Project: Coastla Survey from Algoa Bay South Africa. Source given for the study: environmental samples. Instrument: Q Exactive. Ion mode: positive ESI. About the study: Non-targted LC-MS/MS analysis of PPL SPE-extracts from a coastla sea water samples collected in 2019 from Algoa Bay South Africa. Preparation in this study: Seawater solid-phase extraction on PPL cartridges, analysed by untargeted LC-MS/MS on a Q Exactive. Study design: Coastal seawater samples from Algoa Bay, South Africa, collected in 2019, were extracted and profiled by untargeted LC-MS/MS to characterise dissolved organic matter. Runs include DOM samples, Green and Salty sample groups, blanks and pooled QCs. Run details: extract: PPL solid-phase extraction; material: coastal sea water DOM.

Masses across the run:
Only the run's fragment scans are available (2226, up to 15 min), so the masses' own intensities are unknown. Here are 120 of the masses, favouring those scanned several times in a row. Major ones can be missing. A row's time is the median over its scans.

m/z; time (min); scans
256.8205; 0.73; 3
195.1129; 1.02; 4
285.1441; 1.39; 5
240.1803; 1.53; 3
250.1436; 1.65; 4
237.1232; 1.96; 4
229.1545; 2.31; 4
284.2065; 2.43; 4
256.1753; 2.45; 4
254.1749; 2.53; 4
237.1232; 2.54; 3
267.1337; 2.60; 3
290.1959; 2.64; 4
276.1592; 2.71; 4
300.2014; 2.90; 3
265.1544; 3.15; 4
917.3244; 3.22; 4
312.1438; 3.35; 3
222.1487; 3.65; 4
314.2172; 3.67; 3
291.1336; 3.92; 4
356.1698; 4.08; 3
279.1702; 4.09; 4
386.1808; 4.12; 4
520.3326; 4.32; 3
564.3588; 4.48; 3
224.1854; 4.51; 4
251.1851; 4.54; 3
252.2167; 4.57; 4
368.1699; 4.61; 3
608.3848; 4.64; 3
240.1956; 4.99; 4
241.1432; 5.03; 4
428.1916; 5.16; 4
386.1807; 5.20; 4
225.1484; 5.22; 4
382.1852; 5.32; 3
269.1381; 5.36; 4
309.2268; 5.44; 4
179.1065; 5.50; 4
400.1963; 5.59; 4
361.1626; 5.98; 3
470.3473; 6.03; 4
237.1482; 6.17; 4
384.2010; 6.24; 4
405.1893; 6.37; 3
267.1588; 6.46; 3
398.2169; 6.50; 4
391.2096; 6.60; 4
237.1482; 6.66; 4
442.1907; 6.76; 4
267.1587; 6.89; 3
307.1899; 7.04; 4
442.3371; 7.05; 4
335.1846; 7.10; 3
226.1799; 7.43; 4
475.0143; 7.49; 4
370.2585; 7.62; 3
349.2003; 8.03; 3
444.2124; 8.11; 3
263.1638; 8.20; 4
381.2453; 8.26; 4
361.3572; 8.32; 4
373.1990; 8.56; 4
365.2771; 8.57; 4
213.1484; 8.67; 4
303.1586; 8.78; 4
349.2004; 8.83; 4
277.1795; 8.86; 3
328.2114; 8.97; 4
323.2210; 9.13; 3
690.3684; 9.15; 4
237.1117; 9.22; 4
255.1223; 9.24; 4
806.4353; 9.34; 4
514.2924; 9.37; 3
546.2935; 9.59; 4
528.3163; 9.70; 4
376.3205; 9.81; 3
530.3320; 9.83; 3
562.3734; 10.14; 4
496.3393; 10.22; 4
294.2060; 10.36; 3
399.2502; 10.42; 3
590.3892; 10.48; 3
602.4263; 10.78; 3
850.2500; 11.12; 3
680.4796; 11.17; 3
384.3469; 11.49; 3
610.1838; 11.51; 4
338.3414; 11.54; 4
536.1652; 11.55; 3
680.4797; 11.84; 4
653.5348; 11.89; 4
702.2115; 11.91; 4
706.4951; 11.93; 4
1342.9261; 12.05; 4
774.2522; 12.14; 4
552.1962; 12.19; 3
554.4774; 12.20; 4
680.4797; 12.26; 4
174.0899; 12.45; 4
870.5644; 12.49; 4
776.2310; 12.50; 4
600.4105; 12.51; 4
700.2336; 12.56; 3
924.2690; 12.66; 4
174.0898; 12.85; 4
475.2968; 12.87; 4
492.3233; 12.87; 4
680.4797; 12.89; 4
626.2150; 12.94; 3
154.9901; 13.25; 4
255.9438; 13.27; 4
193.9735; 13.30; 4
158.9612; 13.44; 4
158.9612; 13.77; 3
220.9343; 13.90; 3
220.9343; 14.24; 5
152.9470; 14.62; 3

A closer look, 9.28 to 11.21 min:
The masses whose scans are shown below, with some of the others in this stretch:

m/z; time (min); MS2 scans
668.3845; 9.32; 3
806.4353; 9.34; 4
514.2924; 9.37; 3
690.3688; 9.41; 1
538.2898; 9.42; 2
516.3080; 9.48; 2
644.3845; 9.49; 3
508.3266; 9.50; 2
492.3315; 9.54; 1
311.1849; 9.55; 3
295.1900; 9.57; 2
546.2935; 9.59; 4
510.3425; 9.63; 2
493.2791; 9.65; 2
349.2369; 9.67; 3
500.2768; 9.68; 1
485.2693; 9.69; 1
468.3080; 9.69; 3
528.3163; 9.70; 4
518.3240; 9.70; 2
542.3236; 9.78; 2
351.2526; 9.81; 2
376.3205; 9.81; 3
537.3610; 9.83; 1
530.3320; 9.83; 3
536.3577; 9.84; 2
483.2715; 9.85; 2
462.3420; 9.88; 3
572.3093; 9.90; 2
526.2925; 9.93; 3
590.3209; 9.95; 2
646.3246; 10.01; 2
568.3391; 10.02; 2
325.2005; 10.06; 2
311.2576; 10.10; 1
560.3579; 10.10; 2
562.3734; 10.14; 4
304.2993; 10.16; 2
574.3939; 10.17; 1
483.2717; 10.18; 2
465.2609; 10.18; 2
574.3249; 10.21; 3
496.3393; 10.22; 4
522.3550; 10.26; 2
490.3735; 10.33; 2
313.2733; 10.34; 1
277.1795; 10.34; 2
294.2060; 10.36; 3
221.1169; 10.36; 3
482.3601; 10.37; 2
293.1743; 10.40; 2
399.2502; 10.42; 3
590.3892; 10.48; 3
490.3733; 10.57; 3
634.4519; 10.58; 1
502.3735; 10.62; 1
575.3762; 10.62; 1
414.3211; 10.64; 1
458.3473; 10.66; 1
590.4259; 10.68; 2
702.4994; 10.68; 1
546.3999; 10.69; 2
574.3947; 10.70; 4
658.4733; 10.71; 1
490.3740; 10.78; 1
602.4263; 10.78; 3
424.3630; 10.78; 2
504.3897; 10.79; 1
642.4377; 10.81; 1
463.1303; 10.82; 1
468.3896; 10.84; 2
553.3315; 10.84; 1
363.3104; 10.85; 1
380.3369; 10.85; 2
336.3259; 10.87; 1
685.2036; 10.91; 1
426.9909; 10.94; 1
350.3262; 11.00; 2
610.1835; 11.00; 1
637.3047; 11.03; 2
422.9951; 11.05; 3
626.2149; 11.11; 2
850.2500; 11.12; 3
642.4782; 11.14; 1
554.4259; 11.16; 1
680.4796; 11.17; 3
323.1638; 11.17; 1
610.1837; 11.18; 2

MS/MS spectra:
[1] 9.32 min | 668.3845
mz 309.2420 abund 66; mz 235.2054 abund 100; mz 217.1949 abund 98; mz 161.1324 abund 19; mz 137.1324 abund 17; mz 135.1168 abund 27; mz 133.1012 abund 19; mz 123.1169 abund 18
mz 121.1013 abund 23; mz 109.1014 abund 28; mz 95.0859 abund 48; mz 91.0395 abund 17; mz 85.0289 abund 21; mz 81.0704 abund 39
Best ion formula, uncertain: C31H58NO14+.
Annotated peaks: 81.0704 C6H9+; 85.0289 C4H5O2+; 91.0395 C3H7O3+; 95.0859 C7H11+; 109.1014 C8H13+; 121.1013 C9H13+; 123.1169 C9H15+; 133.1012 C10H13+; 135.1168 C10H15+; 137.1324 C10H17+; 161.1324 C12H17+; 217.1949 C16H25+; 235.2054 C16H27O+

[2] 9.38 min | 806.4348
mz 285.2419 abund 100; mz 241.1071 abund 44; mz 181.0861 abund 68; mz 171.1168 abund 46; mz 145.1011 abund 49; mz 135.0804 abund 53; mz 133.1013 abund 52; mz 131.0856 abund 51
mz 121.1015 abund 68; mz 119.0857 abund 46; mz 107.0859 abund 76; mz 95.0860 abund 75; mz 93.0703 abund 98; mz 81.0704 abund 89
Best ion formula, uncertain: C35H68NO19+. A better scan would help confirm this. Confidence 0.81.
Annotated peaks: 81.0704 C6H9+; 93.0703 C7H9+; 95.0860 C7H11+; 107.0859 C8H11+; 119.0857 C9H11+; 121.1015 C9H13+; 131.0856 C10H11+; 133.1013 C10H13+; 135.0804 C9H11O+; 145.1011 C11H13+; 171.1168 C13H15+; 181.0861 C10H13O3+; 241.1071 C12H17O5+

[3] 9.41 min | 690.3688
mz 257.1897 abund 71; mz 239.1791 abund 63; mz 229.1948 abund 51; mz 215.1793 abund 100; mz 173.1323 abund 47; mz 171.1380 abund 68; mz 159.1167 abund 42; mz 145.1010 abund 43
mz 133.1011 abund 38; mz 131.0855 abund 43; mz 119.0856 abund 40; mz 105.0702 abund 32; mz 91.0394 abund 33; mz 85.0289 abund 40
Best ion formula, uncertain: C33H56NO14+.
Annotated peaks: 85.0289 C4H5O2+; 91.0394 C3H7O3+; 105.0702 C8H9+; 119.0856 C9H11+; 131.0855 C10H11+; 133.1011 C10H13+; 145.1010 C11H13+; 159.1167 C12H15+; 171.1380 C10H19O2+; 173.1323 C13H17+; 215.1793 C16H23+; 229.1948 C17H25+; 239.1791 C18H23+; 257.1897 C18H25O+

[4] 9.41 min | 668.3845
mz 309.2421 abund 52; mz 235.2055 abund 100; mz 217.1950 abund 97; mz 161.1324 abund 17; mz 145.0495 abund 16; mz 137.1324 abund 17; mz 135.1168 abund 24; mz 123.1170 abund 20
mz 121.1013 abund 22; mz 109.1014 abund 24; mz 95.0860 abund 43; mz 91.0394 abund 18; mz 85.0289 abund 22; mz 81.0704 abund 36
Best ion formula, uncertain: C31H58NO14+.
Annotated peaks: 81.0704 C6H9+; 85.0289 C4H5O2+; 91.0394 C3H7O3+; 95.0860 C7H11+; 109.1014 C8H13+; 121.1013 C9H13+; 123.1170 C9H15+; 135.1168 C10H15+; 137.1324 C10H17+; 145.0495 C6H9O4+; 161.1324 C12H17+; 217.1950 C16H25+; 235.2055 C16H27O+; 309.2421 C19H33O3+

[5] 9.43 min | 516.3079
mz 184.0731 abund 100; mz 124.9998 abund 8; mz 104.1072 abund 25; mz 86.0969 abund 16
Level 3: LPC 18:4 | C26H46NO7P | [M+H]+.
Annotated peaks: 86.0969 C5H12N+; 104.1072 C5H14NO+; 124.9998 C2H6O4P+; 184.0731 C5H15NO4P+

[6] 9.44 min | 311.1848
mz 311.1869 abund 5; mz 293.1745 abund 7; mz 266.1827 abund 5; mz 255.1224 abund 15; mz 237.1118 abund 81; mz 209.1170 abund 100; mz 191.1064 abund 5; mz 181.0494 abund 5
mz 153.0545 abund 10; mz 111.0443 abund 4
C17H27O5+; most likely C17H26O5 as [M+H]+. No structure assigned. Confidence 0.83.
Annotated peaks: 111.0443 C6H7O2+; 153.0545 C8H9O3+; 181.0494 C9H9O4+; 191.1064 C12H15O2+; 209.1170 C12H17O3+; 237.1118 C13H17O4+ (loss of C4H10O); 255.1224 C13H19O5+ (loss of C4H8); 293.1745 C17H25O4+ (loss of H2O); 311.1869 C17H27O5+ (precursor)

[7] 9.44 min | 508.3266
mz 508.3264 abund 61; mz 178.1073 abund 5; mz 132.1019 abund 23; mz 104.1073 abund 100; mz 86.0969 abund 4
Likely CCC=CCC=CCC=CCC=CCC=CCC(=O)OCC(O)COC(OCC[N+](C)(C)C)C(=O)[O-] or a close isomer (C28H45NO7, [M+H]+). Confidence 0.71.
Annotated peaks: 86.0969 C5H12N+; 104.1073 C5H14NO+; 132.1019 C6H14NO2+; 178.1073 C7H16NO4+; 508.3264 C28H46NO7+ (precursor)

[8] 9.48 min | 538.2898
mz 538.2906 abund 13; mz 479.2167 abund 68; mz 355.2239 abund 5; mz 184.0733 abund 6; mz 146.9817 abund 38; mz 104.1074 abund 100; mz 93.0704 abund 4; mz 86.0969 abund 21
Comes out with scan 5, and together they fit one molecule, C26H46NO7P, as [M+H]+ there and [M+Na]+ here. Tentatively the lipid LPC 18:4 (C26H46NO7P, [M+Na]+). Confidence 0.59.
Annotated peaks: 86.0969 C5H12N+; 93.0704 C7H9+; 104.1074 C5H14NO+; 146.9817 C2H5NaO4P+; 479.2167 C23H37NaO7P+ (loss of C3H9N); 538.2906 C26H46NNaO7P+ (precursor)

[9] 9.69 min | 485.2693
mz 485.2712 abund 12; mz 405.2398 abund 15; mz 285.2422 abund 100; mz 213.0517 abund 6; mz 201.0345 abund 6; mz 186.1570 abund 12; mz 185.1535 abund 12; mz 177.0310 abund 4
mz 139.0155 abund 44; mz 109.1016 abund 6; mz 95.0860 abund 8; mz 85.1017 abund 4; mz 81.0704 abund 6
Fragments with one fitting formula: 109.1016 C8H13+, 95.0860 C7H11+, 81.0704 C6H9+.

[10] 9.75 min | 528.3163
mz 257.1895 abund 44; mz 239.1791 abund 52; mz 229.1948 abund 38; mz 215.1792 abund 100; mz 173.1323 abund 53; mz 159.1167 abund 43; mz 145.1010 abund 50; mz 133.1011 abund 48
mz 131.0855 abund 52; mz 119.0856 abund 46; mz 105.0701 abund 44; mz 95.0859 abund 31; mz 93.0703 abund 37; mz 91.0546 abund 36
Best ion formula, uncertain: C27H46NO9+. Confidence 0.60.
Annotated peaks: 91.0546 C7H7+; 93.0703 C7H9+; 95.0859 C7H11+; 105.0701 C8H9+; 119.0856 C9H11+; 131.0855 C10H11+; 133.1011 C10H13+; 145.1010 C11H13+; 159.1167 C12H15+; 173.1323 C13H17+; 215.1792 C16H23+; 229.1948 C17H25+; 239.1791 C18H23+

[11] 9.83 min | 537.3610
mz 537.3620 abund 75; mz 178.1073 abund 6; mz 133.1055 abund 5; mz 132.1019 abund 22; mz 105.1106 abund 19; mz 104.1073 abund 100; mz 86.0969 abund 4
Fragments with one fitting formula: 132.1019 C6H14NO2+, 104.1073 C5H14NO+. Commonly read as 104.1073 (choline), though other structures fit.

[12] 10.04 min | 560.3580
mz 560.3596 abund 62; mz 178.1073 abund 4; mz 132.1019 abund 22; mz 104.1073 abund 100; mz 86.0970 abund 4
Ranked ion formulas (unconfirmed): C32H50NO7+ 0.88. Under C32H50NO7+: assigned ions: 178.1073 C7H16NO4+, 132.1019 C6H14NO2+, 104.1073 C5H14NO+, 86.0970 C5H12N+.

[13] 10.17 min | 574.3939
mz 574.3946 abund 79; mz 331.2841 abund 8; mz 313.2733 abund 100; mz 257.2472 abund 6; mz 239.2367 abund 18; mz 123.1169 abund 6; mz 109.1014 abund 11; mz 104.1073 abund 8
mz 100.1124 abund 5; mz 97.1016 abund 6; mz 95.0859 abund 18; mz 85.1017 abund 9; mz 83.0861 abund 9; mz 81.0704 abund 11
Fragments with one fitting formula: 123.1169 C9H15+, 109.1014 C8H13+, 104.1073 C5H14NO+, 97.1016 C7H13+, 95.0859 C7H11+, 85.1017 C6H13+, 83.0861 C6H11+, 81.0704 C6H9+.

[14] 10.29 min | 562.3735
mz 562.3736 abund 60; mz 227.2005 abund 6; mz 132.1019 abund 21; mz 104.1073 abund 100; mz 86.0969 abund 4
Tentatively LDGCC 22:6, CCC=CCC=CCC=CCC=CCC=CCC=CCCC(=O)OCC(O)COC(OCC[N+](C)(C)C)C(=O)[O-] or a related isomer (C32H51NO7, [M+H]+). Confidence 0.66. Likely class: Glycerolipids.
Annotated peaks: 86.0969 C5H12N+; 104.1073 C5H14NO+; 132.1019 C6H14NO2+; 227.2005 C14H27O2+; 562.3736 C32H52NO7+ (precursor)

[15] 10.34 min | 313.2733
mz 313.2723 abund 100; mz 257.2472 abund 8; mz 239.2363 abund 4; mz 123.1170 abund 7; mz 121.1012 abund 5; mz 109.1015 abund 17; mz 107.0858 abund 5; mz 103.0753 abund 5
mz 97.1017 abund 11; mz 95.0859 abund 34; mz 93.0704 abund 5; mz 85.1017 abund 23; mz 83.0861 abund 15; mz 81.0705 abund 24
Ranked ion formulas (unconfirmed): C19H37O3+ 0.86. Under C19H37O3+: peaks explained: 257.2472 C16H33O2+, 123.1170 C9H15+, 121.1012 C9H13+, 109.1015 C8H13+, 107.0858 C8H11+, 103.0753 C5H11O2+, 97.1017 C7H13+, 95.0859 C7H11+, 93.0704 C7H9+, 85.1017 C6H13+, 83.0861 C6H11+, 81.0705 C6H9+. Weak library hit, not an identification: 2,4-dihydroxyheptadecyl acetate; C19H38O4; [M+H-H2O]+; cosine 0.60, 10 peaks. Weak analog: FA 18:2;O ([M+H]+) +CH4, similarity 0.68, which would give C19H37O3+.

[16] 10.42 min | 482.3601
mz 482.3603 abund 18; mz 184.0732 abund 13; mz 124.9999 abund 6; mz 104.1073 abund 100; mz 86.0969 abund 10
Probably LPC O-16:0, C24H52NO6P, as [M+H]+. Confidence 0.84.
Annotated peaks: 86.0969 C5H12N+; 104.1073 C5H14NO+; 124.9999 C2H6O4P+; 184.0732 C5H15NO4P+; 482.3603 C24H53NO6P+ (precursor)

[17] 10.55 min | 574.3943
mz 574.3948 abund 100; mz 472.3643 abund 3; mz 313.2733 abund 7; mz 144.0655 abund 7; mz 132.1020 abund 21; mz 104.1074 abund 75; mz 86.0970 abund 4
Best ion formula, uncertain: C30H56NO9+. A better scan would help confirm this. Confidence 0.86.
Annotated peaks: 472.3643 C26H50NO6+; 574.3948 C30H56NO9+ (precursor)

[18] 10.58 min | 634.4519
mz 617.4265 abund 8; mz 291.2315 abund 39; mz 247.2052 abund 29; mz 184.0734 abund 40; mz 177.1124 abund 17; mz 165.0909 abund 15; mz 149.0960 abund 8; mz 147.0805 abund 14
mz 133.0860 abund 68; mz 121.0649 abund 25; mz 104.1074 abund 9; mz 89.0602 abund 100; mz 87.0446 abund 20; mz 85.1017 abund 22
Fragments with one fitting formula: 149.0960 C10H13O+, 133.0860 C6H13O3+, 121.0649 C8H9O+, 104.1074 C5H14NO+, 89.0602 C4H9O2+, 87.0446 C4H7O2+, 85.1017 C6H13+. Commonly read as 133.0860 (polyethylene glycol unit), 89.0602 (polyethylene glycol unit), though other structures fit.

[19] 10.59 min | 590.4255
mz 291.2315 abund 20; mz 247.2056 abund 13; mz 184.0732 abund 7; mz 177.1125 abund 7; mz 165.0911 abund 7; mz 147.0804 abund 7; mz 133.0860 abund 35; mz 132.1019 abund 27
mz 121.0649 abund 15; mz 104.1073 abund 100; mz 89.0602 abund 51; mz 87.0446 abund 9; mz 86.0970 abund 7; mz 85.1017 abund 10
Best ion formula, uncertain: C31H60NO9+. Confidence 0.85.
Annotated peaks: 85.1017 C6H13+; 87.0446 C4H7O2+; 121.0649 C8H9O+; 147.0804 C10H11O+; 165.0911 C10H13O2+; 247.2056 C17H27O+

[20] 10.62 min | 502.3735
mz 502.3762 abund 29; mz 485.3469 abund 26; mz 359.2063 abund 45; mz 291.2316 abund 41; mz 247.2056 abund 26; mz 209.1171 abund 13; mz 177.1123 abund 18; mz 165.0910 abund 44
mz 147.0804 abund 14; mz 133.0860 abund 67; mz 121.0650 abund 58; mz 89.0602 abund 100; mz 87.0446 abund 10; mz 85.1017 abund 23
C27H52NO7+; most likely C27H48O7 as [M+NH4]+. No structure assigned. Confidence 1.00. Likely class: Benzene and substituted derivatives.
Annotated peaks: 85.1017 C6H13+; 87.0446 C4H7O2+; 121.0650 C8H9O+; 147.0804 C10H11O+; 165.0910 C10H13O2+; 209.1171 C12H17O3+; 247.2056 C17H27O+; 359.2063 C18H31O7+; 485.3469 C27H49O7+ (loss of NH3); 502.3762 C27H52NO7+ (precursor)
Ranked candidates for C27H48O7 [M+NH4]+: 21% CCCCCCC(C)(C)c1ccc(OCCOCCOCCOCCOCCOCCO)cc1; 14% CCCCCCCCCc1ccc(OCCOCCOCCOCCOCCOCCO)cc1; 65% none of these

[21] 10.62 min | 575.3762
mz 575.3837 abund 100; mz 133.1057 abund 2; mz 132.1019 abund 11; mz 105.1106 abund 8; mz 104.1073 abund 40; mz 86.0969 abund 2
Fragments with one fitting formula: 132.1019 C6H14NO2+, 104.1073 C5H14NO+, 86.0969 C5H12N+. Commonly read as 104.1073 (choline), though other structures fit.

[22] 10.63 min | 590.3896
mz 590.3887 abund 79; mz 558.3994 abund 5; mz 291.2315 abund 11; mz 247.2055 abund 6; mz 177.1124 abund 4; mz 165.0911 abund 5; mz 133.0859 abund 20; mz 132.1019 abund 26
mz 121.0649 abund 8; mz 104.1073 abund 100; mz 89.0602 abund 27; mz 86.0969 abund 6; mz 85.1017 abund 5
Ranked ion formulas (unconfirmed): C30H56NO10+ 0.69. Under C30H56NO10+: peaks explained: 247.2055 C17H27O+, 177.1124 C8H17O4+, 165.0911 C10H13O2+, 133.0859 C6H13O3+, 121.0649 C8H9O+, 89.0602 C4H9O2+, 85.1017 C6H13+.

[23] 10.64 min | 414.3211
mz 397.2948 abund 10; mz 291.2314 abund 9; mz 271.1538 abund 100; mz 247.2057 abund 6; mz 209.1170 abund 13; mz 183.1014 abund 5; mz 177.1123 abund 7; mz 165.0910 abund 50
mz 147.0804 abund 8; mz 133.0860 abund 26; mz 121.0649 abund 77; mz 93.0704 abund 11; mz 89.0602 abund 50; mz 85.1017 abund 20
C23H44NO5+; most likely C23H40O5 as [M+NH4]+. No structure assigned. Confidence 1.00.
Annotated peaks: 85.1017 C6H13+; 93.0704 C7H9+; 121.0649 C8H9O+; 147.0804 C10H11O+; 165.0910 C10H13O2+; 183.1014 C10H15O3+; 209.1170 C12H17O3+; 271.1538 C14H23O5+; 397.2948 C23H41O5+ (loss of NH3)

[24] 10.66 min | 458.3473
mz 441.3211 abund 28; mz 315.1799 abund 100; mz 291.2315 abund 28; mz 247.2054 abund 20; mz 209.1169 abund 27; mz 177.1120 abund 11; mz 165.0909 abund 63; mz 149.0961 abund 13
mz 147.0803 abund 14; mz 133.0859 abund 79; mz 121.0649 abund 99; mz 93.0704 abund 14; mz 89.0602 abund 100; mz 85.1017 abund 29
Composition C25H48NO6+; not identified further. Confidence 1.00. Likely class: Benzene and substituted derivatives.
Annotated peaks: 85.1017 C6H13+; 93.0704 C7H9+; 121.0649 C8H9O+; 147.0803 C10H11O+; 149.0961 C10H13O+; 165.0909 C10H13O2+; 209.1169 C12H17O3+; 247.2054 C17H27O+; 441.3211 C25H45O6+ (loss of NH3)

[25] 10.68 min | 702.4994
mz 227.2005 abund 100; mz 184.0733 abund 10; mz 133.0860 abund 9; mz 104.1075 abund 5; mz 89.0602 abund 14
Tentatively CCCCCCCCCCCC(=O)OCCOCCOCCOCCOCCOCCOCCOCCOCCOCCOCCO or a related isomer (C34H68O13, [M+NH4]+). Confidence 0.68. Likely class: Fatty Acyls.
Annotated peaks: 89.0602 C4H9O2+; 133.0860 C6H13O3+; 227.2005 C14H27O2+

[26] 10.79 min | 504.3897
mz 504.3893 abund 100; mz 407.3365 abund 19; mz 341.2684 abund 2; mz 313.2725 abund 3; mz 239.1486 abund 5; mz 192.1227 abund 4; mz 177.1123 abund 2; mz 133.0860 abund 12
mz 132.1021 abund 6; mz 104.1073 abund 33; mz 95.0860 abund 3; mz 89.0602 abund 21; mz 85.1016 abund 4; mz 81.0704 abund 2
Ranked ion formulas (unconfirmed): C27H54NO7+ 0.69. Under C27H54NO7+: assigned product ions: 407.3365 C22H47O6+, 341.2684 C20H37O4+, 239.1486 C10H23O6+, 192.1227 C8H18NO4+, 95.0860 C7H11+, 85.1016 C6H13+, 81.0704 C6H9+.

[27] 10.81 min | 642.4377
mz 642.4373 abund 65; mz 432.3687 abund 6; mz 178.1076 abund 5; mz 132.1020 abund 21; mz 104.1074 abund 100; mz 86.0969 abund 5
Best ion formula, uncertain: C38H60NO7+. Confidence 0.70.
Annotated peaks: 86.0969 C5H12N+; 104.1074 C5H14NO+; 132.1020 C6H14NO2+; 178.1076 C7H16NO4+; 432.3687 C24H50NO5+; 642.4373 C38H60NO7+ (precursor)
Ranked candidates for C38H59NO7 [M+H]+: 14% CCC=CCC=CCC=CCC=CCC=CCC=CCC=CCC=CCCC(=O)OCC(O)COC(OCC[N+](C)(C)C)C(=O)[O-] (in silico); 86% none of these

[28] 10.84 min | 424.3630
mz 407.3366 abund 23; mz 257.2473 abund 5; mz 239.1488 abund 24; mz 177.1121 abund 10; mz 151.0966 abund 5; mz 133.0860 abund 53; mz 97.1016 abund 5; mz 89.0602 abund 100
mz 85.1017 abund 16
Likely Laureth-5, CCCCCCCCCCCCOCCOCCOCCOCCOCCO or a close isomer (C22H46O6, [M+NH4]+). Confidence 0.82. Likely class: Organooxygen compounds.
Annotated peaks: 85.1017 C6H13+; 97.1016 C7H13+; 151.0966 C6H15O4+; 239.1488 C10H23O6+; 407.3366 C22H47O6+ (loss of NH3)

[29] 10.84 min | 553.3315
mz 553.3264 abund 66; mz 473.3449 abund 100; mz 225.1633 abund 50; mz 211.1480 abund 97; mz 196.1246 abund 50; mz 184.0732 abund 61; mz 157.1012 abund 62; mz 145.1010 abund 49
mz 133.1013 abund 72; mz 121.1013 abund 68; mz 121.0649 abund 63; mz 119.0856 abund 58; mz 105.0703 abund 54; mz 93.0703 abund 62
Fragments with one fitting formula: 157.1012 C12H13+, 145.1010 C11H13+, 133.1013 C10H13+, 121.1013 C9H13+, 121.0649 C8H9O+, 119.0856 C9H11+, 105.0703 C8H9+, 93.0703 C7H9+.

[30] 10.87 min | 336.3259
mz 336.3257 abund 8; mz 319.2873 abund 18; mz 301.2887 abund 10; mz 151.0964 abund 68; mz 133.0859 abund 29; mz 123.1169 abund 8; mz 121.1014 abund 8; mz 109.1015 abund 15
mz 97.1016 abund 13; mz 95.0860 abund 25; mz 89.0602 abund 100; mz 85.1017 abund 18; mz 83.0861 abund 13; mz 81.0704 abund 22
Best ion formula, uncertain: C22H42NO+. A better scan would help confirm this. Some main peaks are unassigned, so the spectrum may be mixed.

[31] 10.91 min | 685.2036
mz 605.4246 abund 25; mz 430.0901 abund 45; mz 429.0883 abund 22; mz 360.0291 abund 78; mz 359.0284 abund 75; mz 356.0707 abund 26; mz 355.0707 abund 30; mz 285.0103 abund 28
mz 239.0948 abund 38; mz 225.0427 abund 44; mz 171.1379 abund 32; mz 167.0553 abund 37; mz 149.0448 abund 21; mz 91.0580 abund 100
Fragments with one fitting formula: 149.0448 C5H9O5+.

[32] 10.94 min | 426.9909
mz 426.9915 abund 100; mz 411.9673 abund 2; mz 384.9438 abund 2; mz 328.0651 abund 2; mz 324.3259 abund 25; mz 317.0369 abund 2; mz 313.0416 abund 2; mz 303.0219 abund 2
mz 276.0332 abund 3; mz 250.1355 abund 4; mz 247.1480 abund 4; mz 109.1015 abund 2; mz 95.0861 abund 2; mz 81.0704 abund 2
Fragments with one fitting formula: 109.1015 C8H13+, 95.0861 C7H11+, 81.0704 C6H9+.

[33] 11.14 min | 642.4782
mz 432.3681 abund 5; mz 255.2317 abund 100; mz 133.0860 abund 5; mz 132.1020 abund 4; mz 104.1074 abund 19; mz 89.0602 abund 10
Tentatively CCCCCCCCCCCCCC(=O)OCCOCCOCCOCCOCCOCCOCCOCCOCCO or a related isomer (C32H64O11, [M+NH4]+). Confidence 0.70. Likely class: Fatty Acyls.
Annotated peaks: 89.0602 C4H9O2+; 133.0860 C6H13O3+; 255.2317 C16H31O2+; 432.3681 C24H50NO5+

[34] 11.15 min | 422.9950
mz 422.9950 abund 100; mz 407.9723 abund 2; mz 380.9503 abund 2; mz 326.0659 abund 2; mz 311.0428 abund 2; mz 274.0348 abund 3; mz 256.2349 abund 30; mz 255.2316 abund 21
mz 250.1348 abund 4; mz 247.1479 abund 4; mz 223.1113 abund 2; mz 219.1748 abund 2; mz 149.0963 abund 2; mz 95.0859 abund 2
Fragments with one fitting formula: 149.0963 C10H13O+, 95.0859 C7H11+.

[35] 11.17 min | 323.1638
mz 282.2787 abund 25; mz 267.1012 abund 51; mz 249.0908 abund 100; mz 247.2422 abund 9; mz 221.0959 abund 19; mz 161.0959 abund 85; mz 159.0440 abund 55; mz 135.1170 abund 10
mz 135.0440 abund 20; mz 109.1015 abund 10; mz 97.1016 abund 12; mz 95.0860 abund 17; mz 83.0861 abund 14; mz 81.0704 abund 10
Best ion formula, uncertain: C21H23O3+. Confidence 0.78.
Annotated peaks: 81.0704 C6H9+; 83.0861 C6H11+; 95.0860 C7H11+; 97.1016 C7H13+; 109.1015 C8H13+; 135.0440 C8H7O2+; 135.1170 C10H15+; 159.0440 C10H7O2+; 161.0959 C11H13O+; 221.0959 C16H13O+; 249.0908 C17H13O2+ (loss of C4H10O)

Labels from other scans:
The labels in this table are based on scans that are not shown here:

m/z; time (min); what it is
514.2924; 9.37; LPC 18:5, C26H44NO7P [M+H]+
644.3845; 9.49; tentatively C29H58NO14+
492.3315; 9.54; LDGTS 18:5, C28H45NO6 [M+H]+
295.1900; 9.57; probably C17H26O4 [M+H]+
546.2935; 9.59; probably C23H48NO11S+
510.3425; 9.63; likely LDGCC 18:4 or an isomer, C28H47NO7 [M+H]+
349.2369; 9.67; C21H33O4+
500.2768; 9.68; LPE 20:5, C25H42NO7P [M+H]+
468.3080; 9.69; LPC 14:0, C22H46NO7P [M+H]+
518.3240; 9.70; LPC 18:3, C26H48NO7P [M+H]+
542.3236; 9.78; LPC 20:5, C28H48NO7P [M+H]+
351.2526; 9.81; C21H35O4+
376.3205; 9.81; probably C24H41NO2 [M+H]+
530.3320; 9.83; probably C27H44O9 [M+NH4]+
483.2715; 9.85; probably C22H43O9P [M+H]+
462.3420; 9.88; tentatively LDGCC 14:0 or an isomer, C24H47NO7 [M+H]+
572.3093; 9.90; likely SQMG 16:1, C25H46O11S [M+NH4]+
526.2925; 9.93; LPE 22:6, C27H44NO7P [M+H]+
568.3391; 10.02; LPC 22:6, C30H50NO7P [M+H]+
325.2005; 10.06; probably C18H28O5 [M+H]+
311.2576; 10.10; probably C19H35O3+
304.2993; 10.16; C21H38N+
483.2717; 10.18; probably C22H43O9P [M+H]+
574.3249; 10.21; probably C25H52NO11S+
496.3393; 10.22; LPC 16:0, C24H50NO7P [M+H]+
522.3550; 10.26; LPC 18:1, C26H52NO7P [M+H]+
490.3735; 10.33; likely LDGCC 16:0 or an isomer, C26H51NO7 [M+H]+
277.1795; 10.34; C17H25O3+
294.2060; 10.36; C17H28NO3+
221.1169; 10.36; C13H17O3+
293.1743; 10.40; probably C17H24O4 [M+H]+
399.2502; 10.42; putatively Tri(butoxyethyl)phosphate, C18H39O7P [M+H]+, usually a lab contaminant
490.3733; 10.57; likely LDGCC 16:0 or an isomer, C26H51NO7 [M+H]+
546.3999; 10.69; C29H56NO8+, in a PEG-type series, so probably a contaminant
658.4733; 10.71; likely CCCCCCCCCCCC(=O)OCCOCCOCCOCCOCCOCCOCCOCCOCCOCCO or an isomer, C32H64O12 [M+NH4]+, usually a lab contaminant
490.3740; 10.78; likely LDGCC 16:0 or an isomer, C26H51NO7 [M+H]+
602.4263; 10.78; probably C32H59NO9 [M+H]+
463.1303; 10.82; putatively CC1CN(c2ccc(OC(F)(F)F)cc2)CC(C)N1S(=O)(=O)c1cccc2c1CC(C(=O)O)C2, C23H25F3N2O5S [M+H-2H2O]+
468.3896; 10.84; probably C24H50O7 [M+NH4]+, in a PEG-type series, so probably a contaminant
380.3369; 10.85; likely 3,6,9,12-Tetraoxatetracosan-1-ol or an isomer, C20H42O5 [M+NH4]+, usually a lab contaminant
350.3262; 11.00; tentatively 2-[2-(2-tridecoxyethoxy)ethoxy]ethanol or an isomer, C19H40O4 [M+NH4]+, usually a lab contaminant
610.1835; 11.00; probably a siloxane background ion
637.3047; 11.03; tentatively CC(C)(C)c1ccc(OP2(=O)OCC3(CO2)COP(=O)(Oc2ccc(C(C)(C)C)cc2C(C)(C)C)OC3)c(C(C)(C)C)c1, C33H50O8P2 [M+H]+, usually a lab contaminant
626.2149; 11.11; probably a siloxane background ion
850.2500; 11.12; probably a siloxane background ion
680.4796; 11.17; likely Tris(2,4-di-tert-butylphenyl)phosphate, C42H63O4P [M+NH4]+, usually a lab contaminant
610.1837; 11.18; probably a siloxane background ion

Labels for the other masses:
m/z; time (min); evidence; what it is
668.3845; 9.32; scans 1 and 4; tentatively C31H58NO14+
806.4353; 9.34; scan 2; tentatively C35H68NO19+
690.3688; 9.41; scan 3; tentatively C33H56NO14+
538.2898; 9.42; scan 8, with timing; probably [M+Na]+ of the molecule that gives 516.3080 (LPC 18:4)
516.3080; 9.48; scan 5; LPC 18:4, C26H46NO7P [M+H]+
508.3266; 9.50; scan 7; likely CCC=CCC=CCC=CCC=CCC=CCC(=O)OCC(O)COC(OCC[N+](C)(C)C)C(=O)[O-] or an isomer, C28H45NO7 [M+H]+
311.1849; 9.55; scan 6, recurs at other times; probably C17H26O5 [M+H]+ (perhaps background, or a peak's tail)
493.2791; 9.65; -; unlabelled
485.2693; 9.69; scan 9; unlabelled
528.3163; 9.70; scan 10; tentatively C27H46NO9+
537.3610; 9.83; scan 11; unlabelled
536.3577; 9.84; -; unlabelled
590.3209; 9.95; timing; probably [M+Na]+ of the molecule that gives 568.3391 (LPC 22:6)
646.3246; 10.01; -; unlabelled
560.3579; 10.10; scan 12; unlabelled
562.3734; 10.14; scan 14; tentatively LDGCC 22:6 or an isomer, C32H51NO7 [M+H]+
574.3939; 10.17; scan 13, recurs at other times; unlabelled (perhaps background, or a peak's tail)
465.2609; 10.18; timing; probably [M+H-H2O]+ of the molecule that gives 483.2717 (C22H43O9P)
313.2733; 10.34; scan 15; unlabelled
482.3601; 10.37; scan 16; likely LPC O-16:0, C24H52NO6P [M+H]+
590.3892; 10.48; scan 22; unlabelled
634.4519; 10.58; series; probably an ethoxylated polymer, in a series 44.026 Da apart in neutral mass
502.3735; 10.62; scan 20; probably C27H48O7 [M+NH4]+, in a PEG-type series, so probably a contaminant
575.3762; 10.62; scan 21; unlabelled
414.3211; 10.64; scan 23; probably C23H40O5 [M+NH4]+, in a PEG-type series, so probably a contaminant
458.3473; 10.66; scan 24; C25H48NO6+, in a PEG-type series, so probably a contaminant
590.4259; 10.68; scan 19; tentatively C31H60NO9+, in a PEG-type series, so probably a contaminant
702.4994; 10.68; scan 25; tentatively CCCCCCCCCCCC(=O)OCCOCCOCCOCCOCCOCCOCCOCCOCCOCCOCCO or an isomer, C34H68O13 [M+NH4]+, usually a lab contaminant
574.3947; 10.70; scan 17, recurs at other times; tentatively C30H56NO9+ (perhaps background, or a peak's tail)
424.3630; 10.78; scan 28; likely Laureth-5 or an isomer, C22H46O6 [M+NH4]+, usually a lab contaminant
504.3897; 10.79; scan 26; unlabelled
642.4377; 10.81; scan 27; tentatively C38H60NO7+
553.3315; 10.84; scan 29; unlabelled
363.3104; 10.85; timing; probably [M+H]+ of the molecule that gives 380.3369 (likely 3,6,9,12-Tetraoxatetracosan-1-ol or an isomer), usually a lab contaminant
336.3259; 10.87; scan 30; tentatively C22H42NO+ (the spectrum may be mixed)
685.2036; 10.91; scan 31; unlabelled
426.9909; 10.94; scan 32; unlabelled
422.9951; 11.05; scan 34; unlabelled
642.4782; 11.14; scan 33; tentatively CCCCCCCCCCCCCC(=O)OCCOCCOCCOCCOCCOCCOCCOCCOCCO or an isomer, C32H64O11 [M+NH4]+, usually a lab contaminant
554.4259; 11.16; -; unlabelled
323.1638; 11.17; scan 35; tentatively C21H23O3+

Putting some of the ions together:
- At 9.48 min, 2 masses probably come from one molecule, LPC 18:4 (C26H46NO7P): 516.3080 [M+H]+ and 538.2898 [M+Na]+.
- At 10.02 min, 2 masses probably come from one molecule, LPC 22:6 (C30H50NO7P): 568.3391 [M+H]+ and 590.3209 [M+Na]+.
- At 10.18 min, 2 masses probably come from one molecule, C22H43O9P: 483.2717 [M+H]+ and 465.2609 [M+H-H2O]+.
- At 10.85 min, 2 masses probably come from one molecule, likely 3,6,9,12-Tetraoxatetracosan-1-ol or an isomer (C20H42O5), usually a lab contaminant: 380.3369 [M+NH4]+ and 363.3104 [M+H]+.